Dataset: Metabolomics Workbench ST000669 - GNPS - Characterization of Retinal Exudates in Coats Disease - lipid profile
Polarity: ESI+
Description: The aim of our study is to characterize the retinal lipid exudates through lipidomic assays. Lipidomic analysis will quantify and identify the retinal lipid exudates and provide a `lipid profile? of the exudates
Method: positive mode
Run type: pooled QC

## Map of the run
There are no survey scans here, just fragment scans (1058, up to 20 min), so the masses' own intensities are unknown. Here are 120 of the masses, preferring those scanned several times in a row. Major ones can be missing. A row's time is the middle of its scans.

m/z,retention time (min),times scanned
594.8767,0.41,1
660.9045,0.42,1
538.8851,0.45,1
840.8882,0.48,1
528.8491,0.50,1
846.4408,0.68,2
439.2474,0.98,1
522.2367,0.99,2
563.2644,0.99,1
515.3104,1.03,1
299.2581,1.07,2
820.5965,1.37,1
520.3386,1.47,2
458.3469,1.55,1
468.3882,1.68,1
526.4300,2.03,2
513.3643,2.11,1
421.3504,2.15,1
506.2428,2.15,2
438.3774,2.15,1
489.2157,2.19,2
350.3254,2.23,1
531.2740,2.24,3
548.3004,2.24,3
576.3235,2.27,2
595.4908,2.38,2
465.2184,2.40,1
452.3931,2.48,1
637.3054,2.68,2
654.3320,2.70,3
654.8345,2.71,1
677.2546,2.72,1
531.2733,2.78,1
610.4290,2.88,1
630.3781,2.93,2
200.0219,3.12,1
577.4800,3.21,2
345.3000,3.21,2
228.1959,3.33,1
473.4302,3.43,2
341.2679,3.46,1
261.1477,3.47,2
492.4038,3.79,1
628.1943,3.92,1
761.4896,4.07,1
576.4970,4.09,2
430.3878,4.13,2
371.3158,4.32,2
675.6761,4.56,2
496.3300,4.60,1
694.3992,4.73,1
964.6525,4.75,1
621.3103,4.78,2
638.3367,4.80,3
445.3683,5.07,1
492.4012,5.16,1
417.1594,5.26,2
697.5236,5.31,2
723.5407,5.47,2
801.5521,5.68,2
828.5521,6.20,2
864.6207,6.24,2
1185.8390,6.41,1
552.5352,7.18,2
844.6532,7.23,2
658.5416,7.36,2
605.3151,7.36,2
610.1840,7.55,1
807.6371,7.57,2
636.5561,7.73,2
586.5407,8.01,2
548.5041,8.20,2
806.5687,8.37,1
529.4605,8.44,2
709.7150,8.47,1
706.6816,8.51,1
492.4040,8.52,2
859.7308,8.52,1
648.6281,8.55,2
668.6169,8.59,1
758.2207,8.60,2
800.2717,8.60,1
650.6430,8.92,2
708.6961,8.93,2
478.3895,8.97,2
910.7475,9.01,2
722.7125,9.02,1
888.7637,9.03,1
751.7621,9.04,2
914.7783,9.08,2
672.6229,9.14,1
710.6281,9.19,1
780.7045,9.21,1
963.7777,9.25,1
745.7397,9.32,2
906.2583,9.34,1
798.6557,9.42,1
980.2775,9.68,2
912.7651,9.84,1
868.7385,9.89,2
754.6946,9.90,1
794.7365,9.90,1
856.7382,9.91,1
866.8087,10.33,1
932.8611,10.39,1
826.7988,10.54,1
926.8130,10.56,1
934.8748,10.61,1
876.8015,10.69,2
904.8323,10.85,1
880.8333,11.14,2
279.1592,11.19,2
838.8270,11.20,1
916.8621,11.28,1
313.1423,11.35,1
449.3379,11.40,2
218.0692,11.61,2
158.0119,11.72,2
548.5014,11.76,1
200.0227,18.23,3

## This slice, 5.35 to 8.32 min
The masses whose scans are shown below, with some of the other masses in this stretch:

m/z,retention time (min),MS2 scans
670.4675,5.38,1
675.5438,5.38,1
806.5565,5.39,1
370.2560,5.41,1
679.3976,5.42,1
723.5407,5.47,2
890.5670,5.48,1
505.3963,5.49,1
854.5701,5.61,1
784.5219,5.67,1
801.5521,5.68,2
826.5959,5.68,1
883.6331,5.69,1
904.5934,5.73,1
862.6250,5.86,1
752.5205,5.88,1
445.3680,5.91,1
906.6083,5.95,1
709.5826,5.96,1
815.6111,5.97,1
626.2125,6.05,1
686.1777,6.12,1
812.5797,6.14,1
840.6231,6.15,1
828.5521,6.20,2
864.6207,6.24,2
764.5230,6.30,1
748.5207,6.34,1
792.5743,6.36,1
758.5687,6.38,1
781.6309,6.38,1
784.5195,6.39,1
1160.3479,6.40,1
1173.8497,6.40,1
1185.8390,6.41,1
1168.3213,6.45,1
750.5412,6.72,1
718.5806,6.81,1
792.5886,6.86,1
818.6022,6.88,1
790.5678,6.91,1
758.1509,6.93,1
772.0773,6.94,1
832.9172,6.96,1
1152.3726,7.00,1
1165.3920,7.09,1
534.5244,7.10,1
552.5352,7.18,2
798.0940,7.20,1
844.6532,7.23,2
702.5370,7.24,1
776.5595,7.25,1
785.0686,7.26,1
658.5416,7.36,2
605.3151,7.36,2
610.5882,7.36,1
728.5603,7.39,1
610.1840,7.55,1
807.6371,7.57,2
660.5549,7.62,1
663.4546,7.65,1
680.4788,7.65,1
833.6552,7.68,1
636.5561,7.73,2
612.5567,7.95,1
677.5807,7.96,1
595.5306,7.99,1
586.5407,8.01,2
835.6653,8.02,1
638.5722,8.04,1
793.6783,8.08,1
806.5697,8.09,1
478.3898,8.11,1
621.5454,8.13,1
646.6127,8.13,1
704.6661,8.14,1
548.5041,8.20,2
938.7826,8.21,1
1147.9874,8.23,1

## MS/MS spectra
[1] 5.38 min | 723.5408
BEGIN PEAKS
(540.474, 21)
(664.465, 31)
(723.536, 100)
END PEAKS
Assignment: Tentatively the lipid SM 34:2;O2 (C39H77N2O6P, [M+Na]+).
Fragment ions: 723.536 precursor | 664.465 C36H68NNaO6P+ loss of C3H9N

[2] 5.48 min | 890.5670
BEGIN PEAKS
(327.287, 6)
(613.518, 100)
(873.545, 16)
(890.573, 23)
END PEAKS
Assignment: C46H85NO13P+; most likely C46H81O13P as [M+NH4]+. No structure assigned.
Fragment ions: 890.573 precursor | 873.545 C46H82O13P+ loss of NH3 | 613.518 C40H69O4+ | 327.287 C20H39O3+

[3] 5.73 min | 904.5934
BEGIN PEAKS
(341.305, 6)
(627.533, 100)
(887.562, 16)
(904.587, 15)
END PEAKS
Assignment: C47H87NO13P+; most likely C47H83O13P as [M+NH4]+. No structure assigned.
Fragment ions: 904.587 precursor | 887.562 C47H84O13P+ loss of NH3 | 627.533 C41H71O4+ | 341.305 C21H41O3+

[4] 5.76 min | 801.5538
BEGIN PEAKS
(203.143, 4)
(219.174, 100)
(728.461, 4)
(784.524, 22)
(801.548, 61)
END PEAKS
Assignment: [M+NH4]+ of C48H69N3O6; best candidate, uncertain: Irganox 3114, CC(C)(C)c1cc(Cn2c(=O)n(Cc3cc(C(C)(C)C)c(O)c(C(C)(C)C)c3)c(=O)n(Cc3cc(C(C)(C)C)c(O)c(C(C)(C)C)c3)c2=O)cc(C(C)(C)C)c1O.
Possible structures for C48H69N3O6 [M+NH4]+ (probability): 65% Irganox 3114, CC(C)(C)c1cc(Cn2c(=O)n(Cc3cc(C(C)(C)C)c(O)c(C(C)(C)C)c3)c(=O)n(Cc3cc(C(C)(C)C)c(O)c(C(C)(C)C)c3)c2=O)cc(C(C)(C)C)c1O | 35% none of these
Fragment ions: 801.548 precursor | 784.524 C48H70N3O6+ loss of NH3 | 219.174 C15H23O+ | 203.143 C14H19O+

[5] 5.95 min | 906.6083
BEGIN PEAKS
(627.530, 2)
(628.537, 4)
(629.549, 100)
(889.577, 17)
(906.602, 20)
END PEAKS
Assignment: C47H89NO13P+; most likely C47H85O13P as [M+NH4]+. No structure assigned. Class: Glycerophospholipids.
Fragment ions: 906.602 precursor | 889.577 C47H86O13P+ loss of NH3 | 629.549 C41H73O4+

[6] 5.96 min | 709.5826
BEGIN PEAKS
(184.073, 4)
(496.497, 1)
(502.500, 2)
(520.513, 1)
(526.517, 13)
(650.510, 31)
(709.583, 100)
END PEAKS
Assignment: Tentative formulas, best first: C38H82N2O7P+, score 0.14. Mass differences fit C3H9N to 650.510.

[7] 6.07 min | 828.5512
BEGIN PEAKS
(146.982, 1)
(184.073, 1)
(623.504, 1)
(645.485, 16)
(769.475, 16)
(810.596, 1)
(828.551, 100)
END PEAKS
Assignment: C46H80NNaO8P+; most likely C46H80NO8P as [M+Na]+. No structure assigned. Class: Glycerophospholipids.
Fragment ions: 828.551 precursor | 769.475 C43H71NaO8P+ loss of C3H9N | 146.982 C2H5NaO4P+

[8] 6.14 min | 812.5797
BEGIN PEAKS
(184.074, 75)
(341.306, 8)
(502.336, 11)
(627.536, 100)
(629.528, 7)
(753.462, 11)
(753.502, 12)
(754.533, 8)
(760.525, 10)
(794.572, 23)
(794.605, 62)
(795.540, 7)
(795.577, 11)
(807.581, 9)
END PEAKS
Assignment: C45H83NO9P+; most likely C45H82NO9P as [M+H]+. No structure assigned. Class: Glycerophospholipids.
Fragment ions: 794.572 C45H81NO8P+ loss of H2O | 760.525 C44H75NO7P+ | 754.533 C42H77NO8P+ loss of C3H6O | 753.502 C42H74O9P+ loss of C3H9N | 627.536 C41H71O4+ | 341.306 C21H41O3+ | 184.074 C5H15NO4P+

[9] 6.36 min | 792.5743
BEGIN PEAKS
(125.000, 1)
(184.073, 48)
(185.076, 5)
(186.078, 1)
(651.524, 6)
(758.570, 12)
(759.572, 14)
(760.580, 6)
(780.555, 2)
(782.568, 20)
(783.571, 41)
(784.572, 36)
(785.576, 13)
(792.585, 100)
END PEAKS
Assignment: C42H83NO10P+; most likely C42H82NO10P as [M+H]+. No structure assigned.

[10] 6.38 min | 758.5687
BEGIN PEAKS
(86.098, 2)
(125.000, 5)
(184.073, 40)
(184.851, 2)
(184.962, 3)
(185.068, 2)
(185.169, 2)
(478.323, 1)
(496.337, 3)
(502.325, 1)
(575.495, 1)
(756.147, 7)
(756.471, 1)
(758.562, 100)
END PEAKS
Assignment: Level 3: PC 34:2 | C42H80NO8P | [M+H]+.
Fragment ions: 758.562 precursor | 496.337 C24H51NO7P+ | 184.073 C5H15NO4P+ | 125.000 C2H6O4P+

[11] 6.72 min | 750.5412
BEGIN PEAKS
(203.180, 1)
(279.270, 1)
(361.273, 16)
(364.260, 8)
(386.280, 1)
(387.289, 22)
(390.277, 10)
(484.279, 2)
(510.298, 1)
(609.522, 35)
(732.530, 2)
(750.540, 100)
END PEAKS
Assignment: Composition C43H77NO7P+; not identified further.
Fragment ions: 750.540 precursor | 732.530 C43H75NO6P+ loss of H2O | 484.279 C25H43NO6P+ | 387.289 C25H39O3+ | 364.260 C18H39NO4P+ | 361.273 C23H37O3+

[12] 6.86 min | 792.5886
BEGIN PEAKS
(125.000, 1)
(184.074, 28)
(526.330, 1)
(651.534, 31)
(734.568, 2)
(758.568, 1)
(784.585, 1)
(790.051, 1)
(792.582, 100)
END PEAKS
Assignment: [M+H]+ of PC O-38:6, C46H82NO7P (rule-based lipid annotation).
Fragment ions: 792.582 precursor | 184.074 C5H15NO4P+

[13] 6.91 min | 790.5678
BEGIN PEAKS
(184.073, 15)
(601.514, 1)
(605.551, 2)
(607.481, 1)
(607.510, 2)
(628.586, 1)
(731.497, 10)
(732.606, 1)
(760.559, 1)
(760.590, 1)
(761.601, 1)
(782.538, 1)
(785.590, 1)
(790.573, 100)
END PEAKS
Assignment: Likely the lipid PC O-38:7 (C46H80NO7P, [M+H]+).
Fragment ions: 790.573 precursor | 760.559 C45H79NO6P+ loss of CH2O | 731.497 C43H72O7P+ loss of C3H9N | 605.551 C39H73O4+ | 184.073 C5H15NO4P+

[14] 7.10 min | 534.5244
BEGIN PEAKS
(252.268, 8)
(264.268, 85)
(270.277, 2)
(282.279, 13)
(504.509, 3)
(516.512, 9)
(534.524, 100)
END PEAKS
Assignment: Composition C35H68NO2+; not identified further.
Fragment ions: 534.524 precursor | 516.512 C35H66NO+ loss of H2O | 282.279 C18H36NO+ | 264.268 C18H34N+ | 252.268 C17H34N+

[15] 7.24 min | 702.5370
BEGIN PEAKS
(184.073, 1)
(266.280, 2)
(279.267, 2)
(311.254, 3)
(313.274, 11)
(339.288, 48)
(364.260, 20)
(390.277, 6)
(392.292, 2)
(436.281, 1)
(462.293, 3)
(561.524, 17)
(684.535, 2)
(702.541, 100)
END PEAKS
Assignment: C39H77NO7P+; most likely C39H76NO7P as [M+H]+. No structure assigned. Class: Glycerophospholipids.
Fragment ions: 702.541 precursor | 561.524 C37H69O3+ | 392.292 C20H43NO4P+ | 390.277 C20H41NO4P+ | 364.260 C18H39NO4P+ | 339.288 C21H39O3+ | 313.274 C19H37O3+ | 279.267 C19H35O+

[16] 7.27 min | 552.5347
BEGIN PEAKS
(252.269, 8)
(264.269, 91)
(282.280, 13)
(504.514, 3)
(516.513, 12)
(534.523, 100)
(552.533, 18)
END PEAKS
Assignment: Cer 18:1;O2/17:0, C35H69NO3, [M+H]+; ceramide by its class-specific fragments.
Fragment ions: 552.533 precursor | 534.523 C35H68NO2+ loss of H2O | 516.513 C35H66NO+ loss of 2 H2O | 282.280 C18H36NO+ | 264.269 C18H34N+ | 252.269 C17H34N+

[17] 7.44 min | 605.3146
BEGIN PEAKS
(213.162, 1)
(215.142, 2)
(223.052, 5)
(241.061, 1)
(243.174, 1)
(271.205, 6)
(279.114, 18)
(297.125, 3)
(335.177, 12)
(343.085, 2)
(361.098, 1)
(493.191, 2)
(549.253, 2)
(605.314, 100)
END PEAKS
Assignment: [M+H]+, C33H50O6P2, CC(C)(C)c1ccc(OP2OCC3(CO2)COP(Oc2ccc(C(C)(C)C)cc2C(C)(C)C)OC3)c(C(C)(C)C)c1, Bis (2,4-di-tert-butylphenyl) pentaerythritol diphosphite [level 2].
Fragment ions: 605.314 precursor | 271.205 C19H27O+ | 243.174 C17H23O+ | 223.052 C11H12O3P+ | 215.142 C15H19O+

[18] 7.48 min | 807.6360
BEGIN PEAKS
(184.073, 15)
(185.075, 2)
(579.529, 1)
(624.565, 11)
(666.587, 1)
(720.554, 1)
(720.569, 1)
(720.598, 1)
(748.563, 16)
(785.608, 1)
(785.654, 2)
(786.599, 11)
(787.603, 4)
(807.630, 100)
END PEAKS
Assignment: [M+Na]+ of SM 40:2;O2, C45H89N2O6P.
Fragment ions: 807.630 precursor | 748.563 C42H80NNaO6P+ loss of C3H9N

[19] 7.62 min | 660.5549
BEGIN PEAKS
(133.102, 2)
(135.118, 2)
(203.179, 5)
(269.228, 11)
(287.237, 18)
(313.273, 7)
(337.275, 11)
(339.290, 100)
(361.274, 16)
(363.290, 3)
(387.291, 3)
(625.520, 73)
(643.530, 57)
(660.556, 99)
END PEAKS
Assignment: diacylglycerol; DG 18:1_20:4; C41H70O5; [M+NH4]+.
Fragment ions: 660.556 precursor | 643.530 C41H71O5+ loss of NH3 | 625.520 C41H69O4+ loss of H2O + NH3 | 361.274 C23H37O3+ | 339.290 C21H39O3+ | 337.275 C21H37O3+ | 313.273 C19H37O3+ | 287.237 C20H31O+ | 269.228 C20H29+ | 203.179 C15H23+

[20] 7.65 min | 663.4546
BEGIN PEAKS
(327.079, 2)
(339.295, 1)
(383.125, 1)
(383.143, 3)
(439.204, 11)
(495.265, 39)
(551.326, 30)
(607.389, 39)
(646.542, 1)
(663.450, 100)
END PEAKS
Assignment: Putatively Tris(2,4-di-tert-butylphenyl)phosphate (C42H63O4P, [M+H]+): CC(C)(C)c1ccc(OP(=O)(Oc2ccc(C(C)(C)C)cc2C(C)(C)C)Oc2ccc(C(C)(C)C)cc2C(C)(C)C)c(C(C)(C)C)c1.
Fragment ions: 663.450 precursor | 607.389 C38H56O4P+ loss of C4H8 | 551.326 C34H48O4P+ | 495.265 C30H40O4P+ | 439.204 C26H32O4P+ | 383.143 C22H24O4P+

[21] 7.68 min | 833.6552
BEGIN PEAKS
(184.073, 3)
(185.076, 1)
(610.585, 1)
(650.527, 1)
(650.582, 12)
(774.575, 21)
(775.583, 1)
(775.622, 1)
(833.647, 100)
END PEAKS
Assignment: [M+Na]+ of SM 42:3;O2, C47H91N2O6P.
Fragment ions: 833.647 precursor | 774.575 C44H82NNaO6P+ loss of C3H9N

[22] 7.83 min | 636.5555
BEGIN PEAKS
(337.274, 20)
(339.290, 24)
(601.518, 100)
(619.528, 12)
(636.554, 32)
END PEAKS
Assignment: [M+NH4]+ of DG 18:1_18:2, C39H70O5 (rule-based lipid annotation).
Fragment ions: 636.554 precursor | 619.528 C39H71O5+ loss of NH3 | 601.518 C39H69O4+ loss of H2O + NH3 | 339.290 C21H39O3+ | 337.274 C21H37O3+

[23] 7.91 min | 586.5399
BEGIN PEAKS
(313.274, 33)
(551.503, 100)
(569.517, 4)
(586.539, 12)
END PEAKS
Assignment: diacylglycerol; DG 16:0_16:0; C35H68O5; [M+NH4]+.
Fragment ions: 586.539 precursor | 551.503 C35H67O4+ loss of H2O + NH3 | 313.274 C19H37O3+

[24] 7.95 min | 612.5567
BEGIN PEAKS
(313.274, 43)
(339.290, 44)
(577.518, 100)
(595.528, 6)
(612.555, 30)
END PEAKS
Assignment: The fragments point to diacylglycerol: DG 16:0_18:1, C37H70O5, [M+NH4]+. Chain lengths come from the fragments; sn-positions and double-bond positions are open.
Fragment ions: 612.555 precursor | 595.528 C37H71O5+ loss of NH3 | 577.518 C37H69O4+ loss of H2O + NH3 | 339.290 C21H39O3+ | 313.274 C19H37O3+

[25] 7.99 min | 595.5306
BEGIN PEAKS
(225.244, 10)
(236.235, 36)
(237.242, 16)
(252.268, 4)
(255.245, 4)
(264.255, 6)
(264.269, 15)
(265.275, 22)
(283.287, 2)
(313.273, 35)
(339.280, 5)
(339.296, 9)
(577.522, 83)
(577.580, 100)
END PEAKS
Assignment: Elutes with scan 24, and the two masses fit one molecule, C37H70O5, as [M+NH4]+ there and [M+H]+ here. So this ion is probably C37H71O5+.

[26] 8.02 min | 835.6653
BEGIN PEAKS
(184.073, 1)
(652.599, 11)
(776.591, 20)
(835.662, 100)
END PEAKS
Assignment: [M+Na]+ of SM 42:2;O2, C47H93N2O6P.
Fragment ions: 835.662 precursor | 776.591 C44H84NNaO6P+ loss of C3H9N

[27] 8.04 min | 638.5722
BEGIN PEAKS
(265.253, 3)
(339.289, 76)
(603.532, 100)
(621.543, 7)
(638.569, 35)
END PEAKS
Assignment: Lipid: DG 18:1_18:1 (C39H72O5, [M+NH4]+).
Fragment ions: 638.569 precursor | 621.543 C39H73O5+ loss of NH3 | 603.532 C39H71O4+ loss of H2O + NH3 | 339.289 C21H39O3+

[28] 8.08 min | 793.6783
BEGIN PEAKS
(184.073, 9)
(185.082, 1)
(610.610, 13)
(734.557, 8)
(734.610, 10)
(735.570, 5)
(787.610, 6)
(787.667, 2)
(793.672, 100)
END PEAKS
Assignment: Likely the lipid PC O-36:0 (C44H90NO7P, [M+NH4]+).
Fragment ions: 793.672 precursor | 734.610 C41H85NO7P+ loss of C3H9N | 610.610 C39H80NO3+ | 184.073 C5H15NO4P+

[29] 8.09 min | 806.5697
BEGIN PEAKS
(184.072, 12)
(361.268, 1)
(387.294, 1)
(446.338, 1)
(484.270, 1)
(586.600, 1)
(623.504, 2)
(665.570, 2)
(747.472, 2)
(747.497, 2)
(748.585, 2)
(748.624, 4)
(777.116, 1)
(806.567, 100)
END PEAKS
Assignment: Likely the lipid PC 38:6 (C46H80NO8P, [M+H]+).
Fragment ions: 806.567 precursor | 747.497 C43H72O8P+ loss of C3H9N | 446.338 C24H49NO4P+ | 387.294 C28H37N+• | 184.072 C5H15NO4P+

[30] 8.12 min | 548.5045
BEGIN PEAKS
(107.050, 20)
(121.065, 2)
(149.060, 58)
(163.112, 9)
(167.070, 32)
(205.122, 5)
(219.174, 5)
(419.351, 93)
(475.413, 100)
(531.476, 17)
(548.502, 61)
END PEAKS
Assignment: Likely Irganox 1076, CCCCCCCCCCCCCCCCCCOC(=O)CCc1cc(C(C)(C)C)c(O)c(C(C)(C)C)c1 or a close isomer (C35H62O3, [M+NH4]+).
Possible structures for C35H62O3 [M+NH4]+ (probability): 50% Irganox 1076, CCCCCCCCCCCCCCCCCCOC(=O)CCc1cc(C(C)(C)C)c(O)c(C(C)(C)C)c1 | 3% octadecyl 3-(2,3-ditert-butyl-4-hydroxyphenyl)propanoate, CCCCCCCCCCCCCCCCCCOC(=O)CCc1ccc(O)c(C(C)(C)C)c1C(C)(C)C | 47% none of these
Fragment ions: 548.502 precursor | 531.476 C35H63O3+ loss of NH3 | 475.413 C31H55O3+ loss of C4H11N | 419.351 C27H47O3+ | 219.174 C15H23O+ | 205.122 C13H17O2+ | 167.070 C9H11O3+ | 163.112 C11H15O+ | 149.060 C9H9O2+ | 107.050 C7H7O+

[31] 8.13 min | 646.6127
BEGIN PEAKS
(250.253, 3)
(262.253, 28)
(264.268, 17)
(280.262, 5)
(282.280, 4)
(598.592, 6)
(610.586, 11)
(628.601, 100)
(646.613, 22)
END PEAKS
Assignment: C42H80NO3+; most likely C42H79NO3 as [M+H]+. No structure assigned.
Fragment ions: 646.613 precursor | 628.601 C42H78NO2+ loss of H2O | 598.592 C41H76NO+ loss of CH4O2 | 282.280 C18H36NO+ | 280.262 C18H34NO+ | 264.268 C18H34N+ | 262.253 C18H32N+

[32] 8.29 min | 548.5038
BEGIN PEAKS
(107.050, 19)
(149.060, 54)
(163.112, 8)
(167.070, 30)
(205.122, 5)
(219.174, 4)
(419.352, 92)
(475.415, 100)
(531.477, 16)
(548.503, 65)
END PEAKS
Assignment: Composition C35H66NO3+; not identified further. Class: Fatty Acyls.
Fragment ions: 548.503 precursor | 531.477 C35H63O3+ loss of NH3 | 475.415 C31H55O3+ loss of C4H11N | 419.352 C27H47O3+ | 205.122 C13H17O2+ | 167.070 C9H11O3+ | 163.112 C11H15O+ | 149.060 C9H9O2+ | 107.050 C7H7O+

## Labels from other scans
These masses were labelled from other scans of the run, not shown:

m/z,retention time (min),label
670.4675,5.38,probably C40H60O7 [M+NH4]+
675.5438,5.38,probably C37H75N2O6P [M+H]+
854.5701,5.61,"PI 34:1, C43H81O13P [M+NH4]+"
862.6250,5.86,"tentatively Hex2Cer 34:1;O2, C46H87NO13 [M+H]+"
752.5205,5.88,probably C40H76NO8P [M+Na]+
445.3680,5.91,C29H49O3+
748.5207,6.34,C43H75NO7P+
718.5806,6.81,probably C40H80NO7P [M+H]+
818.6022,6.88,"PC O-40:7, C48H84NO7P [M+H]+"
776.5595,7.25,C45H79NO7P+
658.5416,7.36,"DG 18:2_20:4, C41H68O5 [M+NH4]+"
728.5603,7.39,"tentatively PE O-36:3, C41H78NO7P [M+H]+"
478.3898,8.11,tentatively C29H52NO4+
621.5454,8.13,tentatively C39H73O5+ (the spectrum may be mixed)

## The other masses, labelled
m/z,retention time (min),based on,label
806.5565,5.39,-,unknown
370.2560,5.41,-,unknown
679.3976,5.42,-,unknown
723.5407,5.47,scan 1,"tentatively SM 34:2;O2, C39H77N2O6P [M+Na]+"
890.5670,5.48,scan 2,probably C46H81O13P [M+NH4]+
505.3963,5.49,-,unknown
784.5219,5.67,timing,"probably [M+H]+ of the molecule that gives 801.5521 (tentatively Irganox 3114), usually a lab contaminant"
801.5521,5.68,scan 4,"tentatively Irganox 3114, C48H69N3O6 [M+NH4]+, usually a lab contaminant"
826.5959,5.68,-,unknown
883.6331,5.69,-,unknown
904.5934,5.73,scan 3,probably C47H83O13P [M+NH4]+
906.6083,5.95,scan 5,probably C47H85O13P [M+NH4]+
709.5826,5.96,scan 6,unknown
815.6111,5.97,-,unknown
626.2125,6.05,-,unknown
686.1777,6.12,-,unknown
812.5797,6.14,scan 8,probably C45H82NO9P [M+H]+
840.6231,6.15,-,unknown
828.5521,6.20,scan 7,probably C46H80NO8P [M+Na]+
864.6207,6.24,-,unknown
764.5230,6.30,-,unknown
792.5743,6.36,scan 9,probably C42H82NO10P [M+H]+
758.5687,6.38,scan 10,"PC 34:2, C42H80NO8P [M+H]+"
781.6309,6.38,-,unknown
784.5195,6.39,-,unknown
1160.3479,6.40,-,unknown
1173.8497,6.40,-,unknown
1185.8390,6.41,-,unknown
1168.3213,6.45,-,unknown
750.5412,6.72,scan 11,C43H77NO7P+
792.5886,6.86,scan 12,"PC O-38:6, C46H82NO7P [M+H]+"
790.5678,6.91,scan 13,"likely PC O-38:7, C46H80NO7P [M+H]+"
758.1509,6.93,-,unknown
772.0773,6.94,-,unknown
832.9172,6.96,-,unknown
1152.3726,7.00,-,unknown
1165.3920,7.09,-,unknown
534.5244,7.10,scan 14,C35H68NO2+
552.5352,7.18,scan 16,"Cer 18:1;O2/17:0, C35H69NO3 [M+H]+"
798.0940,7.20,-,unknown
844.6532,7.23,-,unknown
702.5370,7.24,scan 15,probably C39H76NO7P [M+H]+
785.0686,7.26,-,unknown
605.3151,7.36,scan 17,"putatively Bis (2,4-di-tert-butylphenyl) pentaerythritol diphosphite, C33H50O6P2 [M+H]+, usually a lab contaminant"
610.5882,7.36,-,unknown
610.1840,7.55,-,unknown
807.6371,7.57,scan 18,"SM 40:2;O2, C45H89N2O6P [M+Na]+"
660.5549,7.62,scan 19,"DG 18:1_20:4, C41H70O5 [M+NH4]+"
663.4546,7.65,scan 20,"putatively Tris(2,4-di-tert-butylphenyl)phosphate, C42H63O4P [M+H]+, usually a lab contaminant"
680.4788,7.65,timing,"probably [M+NH4]+ of the molecule that gives 663.4546 (putatively Tris(2,4-di-tert-butylphenyl)phosphate), usually a lab contaminant"
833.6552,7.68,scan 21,"SM 42:3;O2, C47H91N2O6P [M+Na]+"
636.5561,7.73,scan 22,"DG 18:1_18:2, C39H70O5 [M+NH4]+"
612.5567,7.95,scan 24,"DG 16:0_18:1, C37H70O5 [M+NH4]+"
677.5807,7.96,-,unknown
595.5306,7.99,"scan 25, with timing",probably [M+H]+ of the molecule that gives 612.5567 (DG 16:0_18:1)
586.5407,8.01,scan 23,"DG 16:0_16:0, C35H68O5 [M+NH4]+"
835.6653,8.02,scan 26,"SM 42:2;O2, C47H93N2O6P [M+Na]+"
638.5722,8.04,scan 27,"DG 18:1_18:1, C39H72O5 [M+NH4]+"
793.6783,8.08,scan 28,"likely PC O-36:0, C44H90NO7P [M+NH4]+"
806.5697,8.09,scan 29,"likely PC 38:6, C46H80NO8P [M+H]+"
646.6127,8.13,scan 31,probably C42H79NO3 [M+H]+
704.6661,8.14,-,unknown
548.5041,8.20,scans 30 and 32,"likely Irganox 1076 or an isomer, C35H62O3 [M+NH4]+, usually a lab contaminant"
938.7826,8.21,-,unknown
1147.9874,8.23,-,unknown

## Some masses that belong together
- At 5.68 min, 2 masses probably come from one molecule, tentatively Irganox 3114 (C48H69N3O6), usually a lab contaminant: 801.5521 [M+NH4]+ and 784.5219 [M+H]+.
- At 7.65 min, 2 masses probably come from one molecule, putatively Tris(2,4-di-tert-butylphenyl)phosphate (C42H63O4P), usually a lab contaminant: 663.4546 [M+H]+ and 680.4788 [M+NH4]+.
- At 7.95 min, 2 masses probably come from one molecule, DG 16:0_18:1 (C37H70O5): 612.5567 [M+NH4]+ and 595.5306 [M+H]+.